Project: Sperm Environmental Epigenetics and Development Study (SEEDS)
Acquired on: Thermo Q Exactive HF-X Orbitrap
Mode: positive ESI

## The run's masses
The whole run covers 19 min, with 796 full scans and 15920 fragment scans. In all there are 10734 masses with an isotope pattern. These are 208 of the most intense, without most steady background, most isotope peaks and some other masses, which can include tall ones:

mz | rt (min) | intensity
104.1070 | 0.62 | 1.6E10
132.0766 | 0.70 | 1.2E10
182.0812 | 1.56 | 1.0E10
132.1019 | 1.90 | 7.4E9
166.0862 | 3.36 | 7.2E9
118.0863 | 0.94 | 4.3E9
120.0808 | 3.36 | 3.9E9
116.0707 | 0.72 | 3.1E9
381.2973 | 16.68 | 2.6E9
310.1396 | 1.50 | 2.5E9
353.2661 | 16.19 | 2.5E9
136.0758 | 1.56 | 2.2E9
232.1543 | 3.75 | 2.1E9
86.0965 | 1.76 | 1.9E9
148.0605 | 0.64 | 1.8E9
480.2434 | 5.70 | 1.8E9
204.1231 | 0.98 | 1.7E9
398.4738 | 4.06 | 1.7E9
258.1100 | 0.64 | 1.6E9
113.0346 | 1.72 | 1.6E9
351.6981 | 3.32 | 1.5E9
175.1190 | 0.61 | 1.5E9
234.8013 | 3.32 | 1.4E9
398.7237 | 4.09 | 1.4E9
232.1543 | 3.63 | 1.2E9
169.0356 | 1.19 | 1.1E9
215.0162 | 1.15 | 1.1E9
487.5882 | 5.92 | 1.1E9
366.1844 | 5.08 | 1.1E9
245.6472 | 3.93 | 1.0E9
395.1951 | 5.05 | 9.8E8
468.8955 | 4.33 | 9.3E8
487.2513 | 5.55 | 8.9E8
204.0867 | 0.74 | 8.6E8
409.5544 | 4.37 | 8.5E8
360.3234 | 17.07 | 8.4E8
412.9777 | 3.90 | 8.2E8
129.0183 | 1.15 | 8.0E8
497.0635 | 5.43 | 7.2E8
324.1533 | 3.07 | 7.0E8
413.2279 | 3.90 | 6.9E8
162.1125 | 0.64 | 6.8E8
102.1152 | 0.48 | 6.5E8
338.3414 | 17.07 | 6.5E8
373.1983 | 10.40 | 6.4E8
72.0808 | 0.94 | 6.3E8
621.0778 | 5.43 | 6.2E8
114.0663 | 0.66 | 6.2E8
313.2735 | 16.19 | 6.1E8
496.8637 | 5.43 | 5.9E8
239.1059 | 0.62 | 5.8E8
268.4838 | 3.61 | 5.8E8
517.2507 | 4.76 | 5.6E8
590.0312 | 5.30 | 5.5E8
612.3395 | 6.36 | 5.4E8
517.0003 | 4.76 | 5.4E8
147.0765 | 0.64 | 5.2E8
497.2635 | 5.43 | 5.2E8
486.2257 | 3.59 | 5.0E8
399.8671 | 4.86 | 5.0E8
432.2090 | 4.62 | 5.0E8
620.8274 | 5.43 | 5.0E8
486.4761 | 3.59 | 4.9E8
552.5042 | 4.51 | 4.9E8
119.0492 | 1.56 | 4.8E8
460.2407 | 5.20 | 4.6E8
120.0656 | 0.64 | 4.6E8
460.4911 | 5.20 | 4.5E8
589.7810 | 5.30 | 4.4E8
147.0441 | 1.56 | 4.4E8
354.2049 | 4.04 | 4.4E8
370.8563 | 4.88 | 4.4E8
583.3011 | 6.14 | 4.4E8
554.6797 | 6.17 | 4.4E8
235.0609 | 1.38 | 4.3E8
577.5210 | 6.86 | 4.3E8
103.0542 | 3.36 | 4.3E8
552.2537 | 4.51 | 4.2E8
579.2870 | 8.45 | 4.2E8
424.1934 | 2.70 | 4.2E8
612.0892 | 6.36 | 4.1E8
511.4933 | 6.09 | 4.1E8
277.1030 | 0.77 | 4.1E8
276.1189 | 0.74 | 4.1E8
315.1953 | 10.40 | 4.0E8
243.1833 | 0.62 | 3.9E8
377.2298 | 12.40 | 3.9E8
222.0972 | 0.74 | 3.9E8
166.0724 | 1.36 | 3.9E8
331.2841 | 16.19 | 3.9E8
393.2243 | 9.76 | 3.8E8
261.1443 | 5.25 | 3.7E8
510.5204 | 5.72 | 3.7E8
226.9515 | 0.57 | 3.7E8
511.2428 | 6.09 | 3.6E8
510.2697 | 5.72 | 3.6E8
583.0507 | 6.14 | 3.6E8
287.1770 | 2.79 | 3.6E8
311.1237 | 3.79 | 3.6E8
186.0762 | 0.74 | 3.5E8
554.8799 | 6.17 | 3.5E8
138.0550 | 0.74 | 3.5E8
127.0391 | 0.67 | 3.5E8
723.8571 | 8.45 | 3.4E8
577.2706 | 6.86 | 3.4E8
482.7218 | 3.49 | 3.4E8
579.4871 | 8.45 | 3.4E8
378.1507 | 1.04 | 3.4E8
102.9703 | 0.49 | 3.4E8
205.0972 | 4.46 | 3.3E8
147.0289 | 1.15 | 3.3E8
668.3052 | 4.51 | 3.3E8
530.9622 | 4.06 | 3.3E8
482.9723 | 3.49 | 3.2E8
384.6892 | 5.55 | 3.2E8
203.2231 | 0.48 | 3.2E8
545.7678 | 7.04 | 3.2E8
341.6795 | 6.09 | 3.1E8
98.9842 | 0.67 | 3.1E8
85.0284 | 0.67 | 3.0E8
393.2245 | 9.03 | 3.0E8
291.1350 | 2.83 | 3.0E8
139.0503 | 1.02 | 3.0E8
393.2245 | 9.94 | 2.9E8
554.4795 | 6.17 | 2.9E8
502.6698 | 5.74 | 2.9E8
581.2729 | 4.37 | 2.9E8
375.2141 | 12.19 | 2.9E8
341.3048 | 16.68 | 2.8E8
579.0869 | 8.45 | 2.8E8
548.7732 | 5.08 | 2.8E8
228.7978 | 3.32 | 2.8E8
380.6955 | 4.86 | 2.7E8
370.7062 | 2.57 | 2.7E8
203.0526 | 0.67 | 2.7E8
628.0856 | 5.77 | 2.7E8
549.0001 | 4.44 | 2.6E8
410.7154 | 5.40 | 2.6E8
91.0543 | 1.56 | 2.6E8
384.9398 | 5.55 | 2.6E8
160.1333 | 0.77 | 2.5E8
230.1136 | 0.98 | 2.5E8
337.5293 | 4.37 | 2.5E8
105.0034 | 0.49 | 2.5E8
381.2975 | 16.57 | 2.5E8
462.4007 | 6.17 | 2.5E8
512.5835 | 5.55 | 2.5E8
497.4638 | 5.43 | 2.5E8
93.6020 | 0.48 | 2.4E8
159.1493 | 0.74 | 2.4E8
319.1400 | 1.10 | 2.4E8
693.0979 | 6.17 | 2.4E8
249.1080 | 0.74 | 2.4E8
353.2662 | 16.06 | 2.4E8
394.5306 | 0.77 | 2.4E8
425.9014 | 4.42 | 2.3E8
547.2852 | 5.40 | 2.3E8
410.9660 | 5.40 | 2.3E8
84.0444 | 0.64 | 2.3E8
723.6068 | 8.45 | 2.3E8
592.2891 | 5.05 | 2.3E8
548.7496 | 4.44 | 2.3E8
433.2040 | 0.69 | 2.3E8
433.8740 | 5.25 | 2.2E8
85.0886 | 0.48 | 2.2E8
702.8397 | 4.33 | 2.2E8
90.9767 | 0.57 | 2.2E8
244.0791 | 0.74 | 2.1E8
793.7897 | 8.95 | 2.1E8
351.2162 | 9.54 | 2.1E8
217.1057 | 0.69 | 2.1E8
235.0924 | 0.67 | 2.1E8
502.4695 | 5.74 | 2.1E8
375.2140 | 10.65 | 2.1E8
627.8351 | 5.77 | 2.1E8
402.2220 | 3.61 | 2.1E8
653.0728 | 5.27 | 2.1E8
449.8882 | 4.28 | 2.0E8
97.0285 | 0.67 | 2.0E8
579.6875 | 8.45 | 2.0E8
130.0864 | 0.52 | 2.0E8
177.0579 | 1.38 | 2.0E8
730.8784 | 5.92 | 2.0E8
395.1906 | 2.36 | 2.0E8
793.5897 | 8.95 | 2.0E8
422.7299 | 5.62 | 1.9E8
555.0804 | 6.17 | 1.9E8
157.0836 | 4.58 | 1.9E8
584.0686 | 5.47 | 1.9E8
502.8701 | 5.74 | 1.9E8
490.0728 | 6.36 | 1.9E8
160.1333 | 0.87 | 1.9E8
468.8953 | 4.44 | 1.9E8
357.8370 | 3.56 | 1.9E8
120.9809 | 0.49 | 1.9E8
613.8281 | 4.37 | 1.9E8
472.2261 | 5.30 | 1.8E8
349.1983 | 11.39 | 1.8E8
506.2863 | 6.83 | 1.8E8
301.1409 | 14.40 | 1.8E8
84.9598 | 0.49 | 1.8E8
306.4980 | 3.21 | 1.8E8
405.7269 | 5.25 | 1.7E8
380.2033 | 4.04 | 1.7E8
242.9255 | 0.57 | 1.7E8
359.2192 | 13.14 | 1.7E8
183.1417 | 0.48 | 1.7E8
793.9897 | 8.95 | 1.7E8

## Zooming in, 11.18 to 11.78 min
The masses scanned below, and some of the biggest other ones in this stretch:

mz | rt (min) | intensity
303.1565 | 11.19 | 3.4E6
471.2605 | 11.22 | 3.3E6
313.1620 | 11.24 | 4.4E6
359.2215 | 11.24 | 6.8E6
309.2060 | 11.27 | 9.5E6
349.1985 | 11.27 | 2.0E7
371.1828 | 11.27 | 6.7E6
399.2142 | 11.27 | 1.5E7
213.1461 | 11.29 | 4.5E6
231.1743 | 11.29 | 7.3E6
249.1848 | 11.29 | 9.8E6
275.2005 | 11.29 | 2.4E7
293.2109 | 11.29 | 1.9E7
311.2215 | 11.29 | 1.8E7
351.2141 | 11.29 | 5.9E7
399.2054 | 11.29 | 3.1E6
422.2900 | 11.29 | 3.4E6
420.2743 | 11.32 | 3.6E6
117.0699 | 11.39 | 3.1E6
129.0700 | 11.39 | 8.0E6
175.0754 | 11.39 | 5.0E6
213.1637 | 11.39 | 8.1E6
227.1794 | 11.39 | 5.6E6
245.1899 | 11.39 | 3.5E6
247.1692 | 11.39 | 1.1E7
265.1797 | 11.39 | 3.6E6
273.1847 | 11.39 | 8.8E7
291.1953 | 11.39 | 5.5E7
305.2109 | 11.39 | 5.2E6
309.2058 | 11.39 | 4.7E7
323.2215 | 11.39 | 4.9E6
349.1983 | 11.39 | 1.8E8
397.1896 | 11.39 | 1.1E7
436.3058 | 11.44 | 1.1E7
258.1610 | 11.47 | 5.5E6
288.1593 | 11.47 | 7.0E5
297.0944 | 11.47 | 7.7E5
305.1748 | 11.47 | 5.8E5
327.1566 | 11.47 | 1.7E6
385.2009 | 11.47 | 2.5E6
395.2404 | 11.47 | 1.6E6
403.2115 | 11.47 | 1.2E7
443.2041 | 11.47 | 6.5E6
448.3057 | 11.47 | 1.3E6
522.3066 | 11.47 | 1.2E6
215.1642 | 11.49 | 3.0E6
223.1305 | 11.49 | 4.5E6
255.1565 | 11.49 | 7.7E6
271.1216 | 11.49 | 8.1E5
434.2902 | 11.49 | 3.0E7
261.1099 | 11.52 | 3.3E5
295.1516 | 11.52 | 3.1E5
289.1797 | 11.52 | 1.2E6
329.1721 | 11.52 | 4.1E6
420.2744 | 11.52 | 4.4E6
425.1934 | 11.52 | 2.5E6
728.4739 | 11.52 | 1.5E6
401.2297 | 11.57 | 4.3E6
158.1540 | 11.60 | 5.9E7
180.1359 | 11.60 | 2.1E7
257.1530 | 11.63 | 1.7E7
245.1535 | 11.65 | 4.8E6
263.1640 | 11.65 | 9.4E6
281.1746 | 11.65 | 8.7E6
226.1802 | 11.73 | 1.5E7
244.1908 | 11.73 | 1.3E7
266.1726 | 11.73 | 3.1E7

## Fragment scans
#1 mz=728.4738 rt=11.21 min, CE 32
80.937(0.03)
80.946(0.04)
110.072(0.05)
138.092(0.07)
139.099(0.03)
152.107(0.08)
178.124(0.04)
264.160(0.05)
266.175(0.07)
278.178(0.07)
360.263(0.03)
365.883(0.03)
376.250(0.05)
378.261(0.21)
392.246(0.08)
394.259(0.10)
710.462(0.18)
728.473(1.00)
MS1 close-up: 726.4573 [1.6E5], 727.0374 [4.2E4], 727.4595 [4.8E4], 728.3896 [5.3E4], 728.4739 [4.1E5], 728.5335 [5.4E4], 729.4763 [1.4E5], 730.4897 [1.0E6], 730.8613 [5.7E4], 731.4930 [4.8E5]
Ion formula probably C42H66NO9+. Confidence 0.52.
Assigned peaks:
- 728.473: precursor
- 710.462: C42H64NO8+ (H2O lost)
- 394.259: C22H36NO5+
- 376.250: C22H34NO4+
- 266.175: C15H24NO3+
- 264.160: C15H22NO3+
- 178.124: C11H16NO+
- 152.107: C9H14NO+
- 138.092: C8H12NO+

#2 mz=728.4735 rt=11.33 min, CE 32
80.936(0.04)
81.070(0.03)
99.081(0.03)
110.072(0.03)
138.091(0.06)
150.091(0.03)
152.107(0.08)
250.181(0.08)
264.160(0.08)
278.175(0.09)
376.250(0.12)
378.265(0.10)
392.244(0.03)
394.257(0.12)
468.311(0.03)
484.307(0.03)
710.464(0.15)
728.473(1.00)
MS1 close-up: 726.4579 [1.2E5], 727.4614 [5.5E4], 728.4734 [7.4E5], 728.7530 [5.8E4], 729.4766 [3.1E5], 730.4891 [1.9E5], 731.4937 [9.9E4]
Ion formula probably C42H66NO9+. Confidence 0.52.
Assigned peaks:
- 728.473: precursor
- 710.464: C42H64NO8+ (H2O lost)
- 484.307: C29H42NO5+
- 468.311: C29H42NO4+
- 392.244: C22H34NO5+
- 378.265: C22H36NO4+
- 376.250: C22H34NO4+
- 278.175: C16H24NO3+
- 264.160: C15H22NO3+
- 250.181: C15H24NO2+
- 152.107: C9H14NO+
- 150.091: C9H12NO+
- 138.091: C8H12NO+
- 99.081: C6H11O+
- 81.070: C6H9+

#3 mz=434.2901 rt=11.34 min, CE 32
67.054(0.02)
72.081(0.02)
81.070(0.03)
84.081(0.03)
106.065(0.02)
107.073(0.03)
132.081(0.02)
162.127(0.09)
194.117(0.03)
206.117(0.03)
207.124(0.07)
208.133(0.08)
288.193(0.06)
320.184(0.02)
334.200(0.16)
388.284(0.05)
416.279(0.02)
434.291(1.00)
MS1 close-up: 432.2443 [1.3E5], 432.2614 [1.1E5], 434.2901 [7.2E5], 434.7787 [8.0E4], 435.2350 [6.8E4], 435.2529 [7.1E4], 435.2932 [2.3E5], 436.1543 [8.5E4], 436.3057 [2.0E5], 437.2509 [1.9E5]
Composition C25H40NO5+; not identified further. Confidence 0.98.
Assigned peaks:
- 434.291: precursor
- 416.279: C25H38NO4+ (H2O lost)
- 388.284: C24H38NO3+ (CH2O2 lost)
- 208.133: C12H18NO2+
- 206.117: C12H16NO2+
- 194.117: C11H16NO2+
- 162.127: C11H16N+
- 132.081: C9H10N+
- 107.073: C7H9N+•
- 106.065: C7H8N+
- 84.081: C5H10N+
- 81.070: C6H9+
- 72.081: C4H10N+
- 67.054: C5H7+

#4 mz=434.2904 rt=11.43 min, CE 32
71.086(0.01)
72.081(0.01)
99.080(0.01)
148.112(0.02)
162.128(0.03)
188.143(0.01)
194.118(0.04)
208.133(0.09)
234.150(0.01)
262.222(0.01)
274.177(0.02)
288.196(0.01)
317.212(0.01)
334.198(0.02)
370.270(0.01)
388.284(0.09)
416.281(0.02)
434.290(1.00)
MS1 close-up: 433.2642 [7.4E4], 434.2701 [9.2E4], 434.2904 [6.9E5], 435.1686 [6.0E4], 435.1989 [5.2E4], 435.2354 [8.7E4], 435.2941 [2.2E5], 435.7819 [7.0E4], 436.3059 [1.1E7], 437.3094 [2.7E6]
Composition C25H40NO5+; not identified further. Confidence 0.98.
Assigned peaks:
- 434.290: precursor
- 416.281: C25H38NO4+ (H2O lost)
- 388.284: C24H38NO3+ (CH2O2 lost)
- 317.212: C20H29O3+ (C5H11NO2 lost)
- 288.196: C18H26NO2+ (C7H14O3 lost)
- 234.150: C14H20NO2+
- 208.133: C12H18NO2+
- 194.118: C11H16NO2+
- 188.143: C13H18N+
- 162.128: C11H16N+
- 148.112: C10H14N+
- 99.080: C6H11O+
- 72.081: C4H10N+
- 71.086: C5H11+

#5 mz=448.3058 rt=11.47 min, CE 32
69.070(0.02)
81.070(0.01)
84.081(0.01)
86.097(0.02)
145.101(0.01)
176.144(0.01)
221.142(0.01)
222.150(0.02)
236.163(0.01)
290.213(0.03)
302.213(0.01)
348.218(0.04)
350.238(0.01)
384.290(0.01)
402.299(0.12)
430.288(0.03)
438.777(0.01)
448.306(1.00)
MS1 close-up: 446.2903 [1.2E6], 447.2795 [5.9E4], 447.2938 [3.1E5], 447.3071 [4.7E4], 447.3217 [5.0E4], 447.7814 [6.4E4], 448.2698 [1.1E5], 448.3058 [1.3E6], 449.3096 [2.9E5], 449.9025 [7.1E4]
Composition C26H42NO5+; not identified further. Confidence 0.97.
Assigned peaks:
- 448.306: precursor
- 402.299: C25H40NO3+ (CH2O2 lost)
- 384.290: C25H38NO2+ (CH2O2 + H2O lost)
- 348.218: C20H30NO4+ (C6H12O lost)
- 302.213: C19H28NO2+ (C7H14O3 lost)
- 222.150: C13H20NO2+
- 176.144: C12H18N+
- 145.101: C11H13+
- 86.097: C5H12N+
- 84.081: C5H10N+
- 81.070: C6H9+
- 69.070: C5H9+

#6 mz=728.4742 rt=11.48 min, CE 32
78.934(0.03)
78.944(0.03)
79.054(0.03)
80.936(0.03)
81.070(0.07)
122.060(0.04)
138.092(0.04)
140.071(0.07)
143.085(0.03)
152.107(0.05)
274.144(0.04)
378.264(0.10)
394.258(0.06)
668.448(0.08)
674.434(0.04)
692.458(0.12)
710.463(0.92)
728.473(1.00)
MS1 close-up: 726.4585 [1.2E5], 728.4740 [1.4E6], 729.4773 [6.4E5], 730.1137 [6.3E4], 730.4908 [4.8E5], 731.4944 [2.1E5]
Losses from the precursor: H2O to 710.463. Small ions: 152.107 C9H14NO+, 140.071 C7H10NO2+, 81.070 C6H9+.

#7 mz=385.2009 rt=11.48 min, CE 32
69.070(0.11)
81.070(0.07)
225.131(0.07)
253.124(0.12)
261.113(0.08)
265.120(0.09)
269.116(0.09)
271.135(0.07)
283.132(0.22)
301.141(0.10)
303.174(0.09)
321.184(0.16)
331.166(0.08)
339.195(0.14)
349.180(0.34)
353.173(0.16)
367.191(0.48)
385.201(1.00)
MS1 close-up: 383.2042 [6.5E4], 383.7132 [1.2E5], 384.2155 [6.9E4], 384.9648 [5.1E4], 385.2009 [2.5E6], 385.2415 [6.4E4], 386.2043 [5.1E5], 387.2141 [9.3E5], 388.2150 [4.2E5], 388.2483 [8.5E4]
Composition C23H29O5+; not identified further. Confidence 0.96.
Assigned peaks:
- 385.201: precursor
- 367.191: C23H27O4+ (H2O lost)
- 349.180: C23H25O3+ (2 H2O lost)
- 339.195: C22H27O3+ (CH2O2 lost)
- 321.184: C22H25O2+ (CH2O2 + H2O lost)
- 303.174: C22H23O+
- 261.113: C15H17O4+ (C8H12O lost)
- 81.070: C6H9+
- 69.070: C5H9+

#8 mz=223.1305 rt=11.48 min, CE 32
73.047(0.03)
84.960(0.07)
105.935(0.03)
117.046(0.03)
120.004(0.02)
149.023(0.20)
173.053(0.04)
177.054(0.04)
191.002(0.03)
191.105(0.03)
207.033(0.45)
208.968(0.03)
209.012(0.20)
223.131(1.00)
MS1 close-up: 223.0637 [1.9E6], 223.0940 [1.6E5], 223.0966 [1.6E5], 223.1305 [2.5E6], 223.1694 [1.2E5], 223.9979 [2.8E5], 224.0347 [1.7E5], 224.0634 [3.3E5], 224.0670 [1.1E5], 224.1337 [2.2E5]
Reads as siloxane background ion. Confidence 0.95. The spectrum may be mixed.

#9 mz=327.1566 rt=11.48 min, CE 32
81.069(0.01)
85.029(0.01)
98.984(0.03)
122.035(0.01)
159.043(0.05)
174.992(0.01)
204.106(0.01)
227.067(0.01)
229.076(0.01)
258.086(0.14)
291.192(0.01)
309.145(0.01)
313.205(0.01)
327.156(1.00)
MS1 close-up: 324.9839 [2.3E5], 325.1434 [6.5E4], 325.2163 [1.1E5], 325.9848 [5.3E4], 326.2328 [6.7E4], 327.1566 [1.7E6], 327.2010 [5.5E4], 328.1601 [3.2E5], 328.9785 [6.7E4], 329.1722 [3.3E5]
Ion formula probably C18H24NaO4+. Confidence 0.70.
Assigned peaks:
- 327.156: precursor
- 258.086: C13H15NaO4+•
- 159.043: C8H8NaO2+ (C10H16O2 lost)
- 85.029: C4H5O2+
- 81.069: C6H9+

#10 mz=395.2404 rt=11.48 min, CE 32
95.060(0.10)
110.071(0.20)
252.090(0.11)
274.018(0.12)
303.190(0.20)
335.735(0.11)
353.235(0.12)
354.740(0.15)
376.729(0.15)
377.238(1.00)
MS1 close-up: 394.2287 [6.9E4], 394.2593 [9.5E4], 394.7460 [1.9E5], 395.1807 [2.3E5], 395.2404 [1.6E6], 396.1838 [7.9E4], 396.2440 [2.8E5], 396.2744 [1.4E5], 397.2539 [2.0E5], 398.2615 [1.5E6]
Ion formula probably C20H36NaO6+. This scan alone may not settle the call.

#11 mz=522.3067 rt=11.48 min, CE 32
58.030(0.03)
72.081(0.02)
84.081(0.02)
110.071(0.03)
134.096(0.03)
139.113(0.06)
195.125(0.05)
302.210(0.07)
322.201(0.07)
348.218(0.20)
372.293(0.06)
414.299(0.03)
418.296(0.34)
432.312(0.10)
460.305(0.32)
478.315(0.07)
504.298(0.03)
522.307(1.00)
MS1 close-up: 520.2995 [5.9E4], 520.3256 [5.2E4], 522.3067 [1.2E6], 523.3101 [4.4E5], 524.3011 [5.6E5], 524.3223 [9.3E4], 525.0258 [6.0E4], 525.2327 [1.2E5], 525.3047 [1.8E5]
Tentative formulas, best first: C28H44NO8+, score 0.81. Top candidate: [M+H]+ of C28H43NO8. Under C28H44NO8+: assigned product ions: 504.298 C28H42NO7+, 460.305 C27H42NO5+, 432.312 C26H42NO4+, 418.296 C25H40NO4+, 348.218 C20H30NO4+, 322.201 C18H28NO4+, 139.113 C9H15O+, 134.096 C9H12N+, 84.081 C5H10N+, 72.081 C4H10N+.

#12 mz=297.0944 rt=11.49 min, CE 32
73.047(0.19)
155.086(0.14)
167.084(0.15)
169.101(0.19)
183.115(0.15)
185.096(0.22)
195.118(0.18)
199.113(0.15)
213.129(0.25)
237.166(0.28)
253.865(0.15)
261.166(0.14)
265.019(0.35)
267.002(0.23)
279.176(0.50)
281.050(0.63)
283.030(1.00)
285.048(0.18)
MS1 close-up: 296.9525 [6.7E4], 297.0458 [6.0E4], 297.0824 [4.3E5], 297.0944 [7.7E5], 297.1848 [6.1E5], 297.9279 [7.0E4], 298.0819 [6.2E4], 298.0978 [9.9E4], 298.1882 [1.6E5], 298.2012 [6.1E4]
Ion formula probably C12H18NaO7+. This spectrum alone may not be enough to confirm it. The spectrum may be mixed.

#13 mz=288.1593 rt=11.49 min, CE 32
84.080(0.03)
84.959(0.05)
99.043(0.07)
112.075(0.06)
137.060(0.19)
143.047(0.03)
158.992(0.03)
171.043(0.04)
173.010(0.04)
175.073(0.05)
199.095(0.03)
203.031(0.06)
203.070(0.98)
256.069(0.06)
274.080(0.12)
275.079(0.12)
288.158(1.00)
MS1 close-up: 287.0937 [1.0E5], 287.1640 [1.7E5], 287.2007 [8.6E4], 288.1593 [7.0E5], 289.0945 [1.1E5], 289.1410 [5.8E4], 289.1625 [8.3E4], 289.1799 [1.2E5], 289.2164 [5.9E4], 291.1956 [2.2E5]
Tentative formulas, best first: C17H22NO3+, score 0.52. Top candidate: [M+H]+ of C17H21NO3. Under C17H22NO3+: fragments: 203.070 C12H11O3+, 137.060 C8H9O2+, 112.075 C6H10NO+, 99.043 C5H7O2+.

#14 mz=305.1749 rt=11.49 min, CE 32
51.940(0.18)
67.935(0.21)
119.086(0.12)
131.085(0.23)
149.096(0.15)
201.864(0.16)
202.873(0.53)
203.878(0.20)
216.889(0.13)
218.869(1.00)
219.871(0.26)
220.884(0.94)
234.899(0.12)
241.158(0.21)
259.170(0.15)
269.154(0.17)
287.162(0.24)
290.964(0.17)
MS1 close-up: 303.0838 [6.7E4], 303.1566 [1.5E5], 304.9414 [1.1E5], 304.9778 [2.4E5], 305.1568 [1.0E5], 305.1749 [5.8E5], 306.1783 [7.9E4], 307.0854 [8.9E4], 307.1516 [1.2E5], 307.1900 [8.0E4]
Ion formula probably C18H25O4+. Some main peaks are unassigned, so the spectrum may be mixed.

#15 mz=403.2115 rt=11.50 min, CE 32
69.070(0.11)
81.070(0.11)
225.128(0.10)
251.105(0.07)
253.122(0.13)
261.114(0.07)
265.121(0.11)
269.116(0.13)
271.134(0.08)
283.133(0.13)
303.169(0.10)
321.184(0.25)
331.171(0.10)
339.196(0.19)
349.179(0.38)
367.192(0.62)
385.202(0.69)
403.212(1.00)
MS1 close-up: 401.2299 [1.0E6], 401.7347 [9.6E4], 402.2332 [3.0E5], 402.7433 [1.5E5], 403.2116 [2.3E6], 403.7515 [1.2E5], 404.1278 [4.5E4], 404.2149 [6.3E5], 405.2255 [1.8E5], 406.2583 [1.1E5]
Composition C23H31O6+; not identified further. Confidence 0.99.
Assigned peaks:
- 403.212: precursor
- 385.202: C23H29O5+ (H2O lost)
- 367.192: C23H27O4+ (2 H2O lost)
- 349.179: C23H25O3+ (3 H2O lost)
- 339.196: C22H27O3+ (CH2O2 + H2O lost)
- 321.184: C22H25O2+
- 283.133: C18H19O3+ (C5H12O3 lost)
- 271.134: C17H19O3+ (C6H12O3 lost)
- 253.122: C17H17O2+ (C6H14O4 lost)
- 225.128: C16H17O+ (C7H14O5 lost)
- 81.070: C6H9+
- 69.070: C5H9+

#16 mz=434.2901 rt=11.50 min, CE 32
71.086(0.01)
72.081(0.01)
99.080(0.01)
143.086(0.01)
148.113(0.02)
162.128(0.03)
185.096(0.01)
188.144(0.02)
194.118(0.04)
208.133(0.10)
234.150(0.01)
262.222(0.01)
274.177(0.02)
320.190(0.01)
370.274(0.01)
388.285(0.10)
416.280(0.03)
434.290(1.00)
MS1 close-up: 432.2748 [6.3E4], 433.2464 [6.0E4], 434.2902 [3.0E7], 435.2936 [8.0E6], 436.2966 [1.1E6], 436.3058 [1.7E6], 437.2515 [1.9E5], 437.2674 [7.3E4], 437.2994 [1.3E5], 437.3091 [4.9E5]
Composition C25H40NO5+; not identified further. Confidence 0.98.
Assigned peaks:
- 434.290: precursor
- 416.280: C25H38NO4+ (H2O lost)
- 388.285: C24H38NO3+ (CH2O2 lost)
- 370.274: C24H36NO2+ (CH2O2 + H2O lost)
- 208.133: C12H18NO2+
- 194.118: C11H16NO2+
- 188.144: C13H18N+
- 185.096: C13H13O+
- 162.128: C11H16N+
- 148.113: C10H14N+
- 143.086: C11H11+
- 99.080: C6H11O+
- 72.081: C4H10N+
- 71.086: C5H11+

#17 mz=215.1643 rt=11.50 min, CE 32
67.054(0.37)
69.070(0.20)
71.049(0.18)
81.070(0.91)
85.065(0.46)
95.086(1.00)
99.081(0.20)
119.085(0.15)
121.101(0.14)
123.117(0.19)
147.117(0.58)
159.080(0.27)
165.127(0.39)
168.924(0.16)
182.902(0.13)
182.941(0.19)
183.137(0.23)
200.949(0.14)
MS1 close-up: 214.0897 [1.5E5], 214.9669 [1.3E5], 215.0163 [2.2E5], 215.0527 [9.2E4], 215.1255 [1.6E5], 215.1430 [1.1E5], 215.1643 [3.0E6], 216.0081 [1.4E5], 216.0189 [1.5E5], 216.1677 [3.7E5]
Ion C12H23O3+, likely [M+H]+ of C12H22O3; structure open. Confidence 0.97.
Assigned peaks:
- 183.137: C11H19O2+ (CH4O lost)
- 165.127: C11H17O+
- 147.117: C11H15+
- 123.117: C9H15+ (C3H8O3 lost)
- 121.101: C9H13+
- 119.085: C9H11+
- 99.081: C6H11O+ (C6H12O2 lost)
- 95.086: C7H11+ (C5H12O3 lost)
- 85.065: C5H9O+ (C7H14O2 lost)
- 81.070: C6H9+ (C6H14O3 lost)
- 71.049: C4H7O+ (C8H16O2 lost)
- 69.070: C5H9+ (C7H14O3 lost)
- 67.054: C5H7+ (C7H16O3 lost)

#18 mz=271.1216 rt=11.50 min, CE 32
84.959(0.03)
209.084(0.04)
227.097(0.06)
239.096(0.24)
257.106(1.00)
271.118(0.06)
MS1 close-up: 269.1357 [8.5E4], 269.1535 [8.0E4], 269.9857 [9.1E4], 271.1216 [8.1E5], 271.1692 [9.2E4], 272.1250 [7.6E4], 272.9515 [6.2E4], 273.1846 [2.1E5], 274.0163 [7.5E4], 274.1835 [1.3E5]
Reads as metal adduct ion. Confidence 0.72.

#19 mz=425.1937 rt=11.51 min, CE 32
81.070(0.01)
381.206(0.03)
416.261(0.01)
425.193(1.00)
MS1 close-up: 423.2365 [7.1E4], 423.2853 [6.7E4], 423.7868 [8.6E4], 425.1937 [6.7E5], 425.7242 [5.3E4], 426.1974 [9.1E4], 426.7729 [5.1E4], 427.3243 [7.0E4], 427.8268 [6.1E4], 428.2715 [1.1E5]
Ion formula probably C23H30NaO6+. This scan alone may not settle the call.

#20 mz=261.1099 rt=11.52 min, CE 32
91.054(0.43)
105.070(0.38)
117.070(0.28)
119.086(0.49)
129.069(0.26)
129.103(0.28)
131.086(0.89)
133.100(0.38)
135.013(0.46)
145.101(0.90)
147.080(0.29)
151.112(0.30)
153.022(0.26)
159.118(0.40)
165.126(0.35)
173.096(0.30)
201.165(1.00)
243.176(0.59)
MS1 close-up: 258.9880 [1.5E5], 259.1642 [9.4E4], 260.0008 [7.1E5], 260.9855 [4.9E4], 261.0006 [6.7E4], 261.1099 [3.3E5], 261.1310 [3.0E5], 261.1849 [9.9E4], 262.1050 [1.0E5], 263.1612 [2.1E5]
Small ions: 151.112 C10H15O+, 145.101 C11H13+, 131.086 C10H11+, 129.103 C6H13N2O+, 119.086 C9H11+, 117.070 C9H9+, 105.070 C8H9+, 91.054 C7H7+. The spectrum may be mixed.

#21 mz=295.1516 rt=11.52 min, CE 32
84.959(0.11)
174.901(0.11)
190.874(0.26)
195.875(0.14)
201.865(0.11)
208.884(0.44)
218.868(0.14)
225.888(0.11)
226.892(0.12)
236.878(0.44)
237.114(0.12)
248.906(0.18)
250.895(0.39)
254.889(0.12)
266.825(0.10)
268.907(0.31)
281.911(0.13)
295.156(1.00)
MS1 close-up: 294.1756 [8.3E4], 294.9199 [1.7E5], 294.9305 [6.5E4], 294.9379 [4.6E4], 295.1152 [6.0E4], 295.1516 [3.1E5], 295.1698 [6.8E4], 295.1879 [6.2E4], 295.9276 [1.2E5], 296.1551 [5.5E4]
Reads as inorganic or metal-containing ion. Confidence 0.80. The spectrum may be mixed.

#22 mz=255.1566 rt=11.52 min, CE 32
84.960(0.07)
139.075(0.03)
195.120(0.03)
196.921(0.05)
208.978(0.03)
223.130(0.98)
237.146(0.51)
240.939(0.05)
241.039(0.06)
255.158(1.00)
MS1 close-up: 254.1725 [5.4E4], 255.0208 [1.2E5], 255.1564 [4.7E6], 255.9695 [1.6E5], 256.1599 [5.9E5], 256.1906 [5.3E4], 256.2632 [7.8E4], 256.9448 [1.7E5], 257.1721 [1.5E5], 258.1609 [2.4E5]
Losses from the precursor: H2O to 237.146, CH4O to 223.130. Tentative formulas, best first: C12H24NaO4+, score 0.13.

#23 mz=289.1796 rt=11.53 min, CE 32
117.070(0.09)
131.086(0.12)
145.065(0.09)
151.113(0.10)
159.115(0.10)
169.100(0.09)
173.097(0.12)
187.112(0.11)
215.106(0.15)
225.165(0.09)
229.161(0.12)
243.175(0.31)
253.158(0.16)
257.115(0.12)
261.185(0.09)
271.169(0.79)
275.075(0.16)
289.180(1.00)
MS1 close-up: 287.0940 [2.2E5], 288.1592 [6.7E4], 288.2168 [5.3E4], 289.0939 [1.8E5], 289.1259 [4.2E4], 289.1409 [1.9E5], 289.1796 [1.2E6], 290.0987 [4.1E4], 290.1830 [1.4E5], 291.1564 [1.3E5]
Composition C18H25O3+; not identified further. Confidence 0.98.
Assigned peaks:
- 289.180: precursor
- 271.169: C18H23O2+ (H2O lost)
- 261.185: C17H25O2+ (CO lost)
- 243.175: C17H23O+ (CH2O2 lost)
- 225.165: C17H21+ (CH2O2 + H2O lost)
- 215.106: C14H15O2+ (C4H10O lost)
- 187.112: C13H15O+ (C5H10O2 lost)
- 173.097: C12H13O+ (C6H12O2 lost)
- 151.113: C10H15O+ (C8H10O2 lost)
- 145.065: C10H9O+ (C8H16O2 lost)
- 131.086: C10H11+ (C8H14O3 lost)
- 117.070: C9H9+ (C9H16O3 lost)

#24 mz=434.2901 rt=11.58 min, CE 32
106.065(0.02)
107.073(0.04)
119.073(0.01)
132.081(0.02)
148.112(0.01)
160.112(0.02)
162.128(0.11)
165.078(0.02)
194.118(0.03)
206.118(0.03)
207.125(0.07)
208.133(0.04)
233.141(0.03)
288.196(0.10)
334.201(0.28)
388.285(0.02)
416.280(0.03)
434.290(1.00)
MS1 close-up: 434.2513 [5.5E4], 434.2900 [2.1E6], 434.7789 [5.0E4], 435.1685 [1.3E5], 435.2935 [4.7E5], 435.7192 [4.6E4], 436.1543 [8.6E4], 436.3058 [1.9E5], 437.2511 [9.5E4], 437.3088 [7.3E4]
Composition C25H40NO5+; not identified further. Confidence 0.98.
Assigned peaks:
- 434.290: precursor
- 416.280: C25H38NO4+ (H2O lost)
- 388.285: C24H38NO3+ (CH2O2 lost)
- 334.201: C19H28NO4+ (C6H12O lost)
- 288.196: C18H26NO2+ (C7H14O3 lost)
- 208.133: C12H18NO2+
- 207.125: C12H17NO2+•
- 206.118: C12H16NO2+
- 194.118: C11H16NO2+
- 162.128: C11H16N+
- 160.112: C11H14N+
- 148.112: C10H14N+
- 132.081: C9H10N+
- 107.073: C7H9N+•
- 106.065: C7H8N+

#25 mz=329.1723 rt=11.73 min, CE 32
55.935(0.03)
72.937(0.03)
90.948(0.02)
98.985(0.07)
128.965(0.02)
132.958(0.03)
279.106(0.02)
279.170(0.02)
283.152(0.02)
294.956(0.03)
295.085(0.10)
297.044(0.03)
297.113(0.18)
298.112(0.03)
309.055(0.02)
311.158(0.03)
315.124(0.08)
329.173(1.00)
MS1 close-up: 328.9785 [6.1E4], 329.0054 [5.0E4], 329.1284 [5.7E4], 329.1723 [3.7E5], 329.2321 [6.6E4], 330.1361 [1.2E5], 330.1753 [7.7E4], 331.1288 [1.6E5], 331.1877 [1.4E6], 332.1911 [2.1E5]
Ion formula probably C18H26NaO4+. This scan alone may not settle the call.

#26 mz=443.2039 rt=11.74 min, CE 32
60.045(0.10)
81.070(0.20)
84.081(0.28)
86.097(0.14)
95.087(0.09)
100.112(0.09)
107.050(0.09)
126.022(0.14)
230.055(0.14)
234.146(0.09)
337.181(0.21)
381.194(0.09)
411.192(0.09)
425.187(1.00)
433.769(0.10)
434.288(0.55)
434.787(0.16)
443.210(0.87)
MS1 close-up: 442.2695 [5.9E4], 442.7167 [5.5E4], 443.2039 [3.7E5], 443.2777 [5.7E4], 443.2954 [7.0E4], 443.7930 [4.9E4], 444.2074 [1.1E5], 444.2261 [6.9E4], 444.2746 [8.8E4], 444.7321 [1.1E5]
Small ions: 100.112 C6H14N+, 86.097 C5H12N+, 84.081 C5H10N+, 81.070 C6H9+, 60.045 C2H6NO+.

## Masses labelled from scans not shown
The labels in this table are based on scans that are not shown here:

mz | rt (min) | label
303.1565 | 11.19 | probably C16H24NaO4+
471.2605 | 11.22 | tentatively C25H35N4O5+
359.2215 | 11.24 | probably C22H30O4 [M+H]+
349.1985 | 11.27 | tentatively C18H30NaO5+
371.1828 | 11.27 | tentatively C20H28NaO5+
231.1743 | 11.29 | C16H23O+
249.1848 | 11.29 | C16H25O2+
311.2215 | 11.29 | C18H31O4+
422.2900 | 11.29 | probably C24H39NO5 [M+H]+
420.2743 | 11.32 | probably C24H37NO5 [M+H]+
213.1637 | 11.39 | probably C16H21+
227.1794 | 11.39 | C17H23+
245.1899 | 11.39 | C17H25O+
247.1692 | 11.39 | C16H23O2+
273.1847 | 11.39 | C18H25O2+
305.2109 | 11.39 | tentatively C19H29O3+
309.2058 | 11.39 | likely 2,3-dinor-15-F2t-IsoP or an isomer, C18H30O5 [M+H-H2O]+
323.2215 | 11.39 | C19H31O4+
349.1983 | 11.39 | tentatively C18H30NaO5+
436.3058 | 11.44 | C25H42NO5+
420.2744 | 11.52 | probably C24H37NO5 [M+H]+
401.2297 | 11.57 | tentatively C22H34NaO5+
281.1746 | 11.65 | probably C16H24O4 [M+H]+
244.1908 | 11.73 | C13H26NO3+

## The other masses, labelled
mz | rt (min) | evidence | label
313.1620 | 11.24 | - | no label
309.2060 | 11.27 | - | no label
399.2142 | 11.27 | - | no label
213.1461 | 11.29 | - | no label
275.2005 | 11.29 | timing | probably [M+H-2H2O]+ of the molecule that gives 311.2215 (C18H30O4)
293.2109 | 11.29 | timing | probably [M+H-H2O]+ of the molecule that gives 311.2215 (C18H30O4)
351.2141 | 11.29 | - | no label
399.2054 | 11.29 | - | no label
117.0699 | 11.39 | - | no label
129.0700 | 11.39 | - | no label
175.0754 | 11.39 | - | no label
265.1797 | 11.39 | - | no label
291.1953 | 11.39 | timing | probably [M+H-2H2O]+ of the molecule that gives 309.2058 (likely 2,3-dinor-15-F2t-IsoP or an isomer)
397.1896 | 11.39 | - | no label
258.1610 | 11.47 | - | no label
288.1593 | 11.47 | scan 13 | no label
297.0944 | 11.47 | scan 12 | tentatively C12H18NaO7+ (the spectrum may be mixed)
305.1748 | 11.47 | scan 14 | tentatively C18H25O4+ (the spectrum may be mixed)
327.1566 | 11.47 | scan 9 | tentatively C18H24NaO4+
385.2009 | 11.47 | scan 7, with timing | C23H29O5+, probably an in-source fragment of the molecule that gives 403.2115 (C23H31O6+)
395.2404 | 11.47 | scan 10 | tentatively C20H36NaO6+
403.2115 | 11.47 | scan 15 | C23H31O6+
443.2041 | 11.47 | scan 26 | no label
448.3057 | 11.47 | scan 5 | C26H42NO5+
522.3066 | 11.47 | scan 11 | no label
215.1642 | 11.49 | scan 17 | probably C12H22O3 [M+H]+
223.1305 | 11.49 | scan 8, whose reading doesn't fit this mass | no label
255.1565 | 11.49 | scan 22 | no label
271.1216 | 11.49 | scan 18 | probably a metal adduct ion
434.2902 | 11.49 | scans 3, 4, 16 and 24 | C25H40NO5+
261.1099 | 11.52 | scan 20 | no label
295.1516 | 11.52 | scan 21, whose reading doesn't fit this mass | no label
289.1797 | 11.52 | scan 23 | C18H25O3+
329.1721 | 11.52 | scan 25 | tentatively C18H26NaO4+
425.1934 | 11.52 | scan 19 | tentatively C23H30NaO6+
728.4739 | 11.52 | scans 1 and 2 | tentatively C42H66NO9+
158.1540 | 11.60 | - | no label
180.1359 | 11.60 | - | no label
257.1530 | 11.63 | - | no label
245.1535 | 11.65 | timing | probably [M+H-2H2O]+ of the molecule that gives 281.1746 (C16H24O4)
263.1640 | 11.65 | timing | probably [M+H-H2O]+ of the molecule that gives 281.1746 (C16H24O4)
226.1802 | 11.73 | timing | probably [M+H-H2O]+ of the molecule that gives 244.1908 (C13H25NO3)
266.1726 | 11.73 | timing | probably [M+Na]+ of the molecule that gives 244.1908 (C13H25NO3)

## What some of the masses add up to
- At 11.29 min, 3 masses probably come from one molecule, C18H30O4: 311.2215 [M+H]+, 293.2109 [M+H-H2O]+ and 275.2005 [M+H-2H2O]+.
- At 11.39 min, 2 masses probably come from one molecule, likely 2,3-dinor-15-F2t-IsoP or an isomer (C18H30O5): 309.2058 [M+H-H2O]+ and 291.1953 [M+H-2H2O]+.
- At 11.65 min, 3 masses probably come from one molecule, C16H24O4: 281.1746 [M+H]+, 263.1640 [M+H-H2O]+ and 245.1535 [M+H-2H2O]+.
- At 11.73 min, 3 masses probably come from one molecule, C13H25NO3: 244.1908 [M+H]+, 266.1726 [M+Na]+ and 226.1802 [M+H-H2O]+.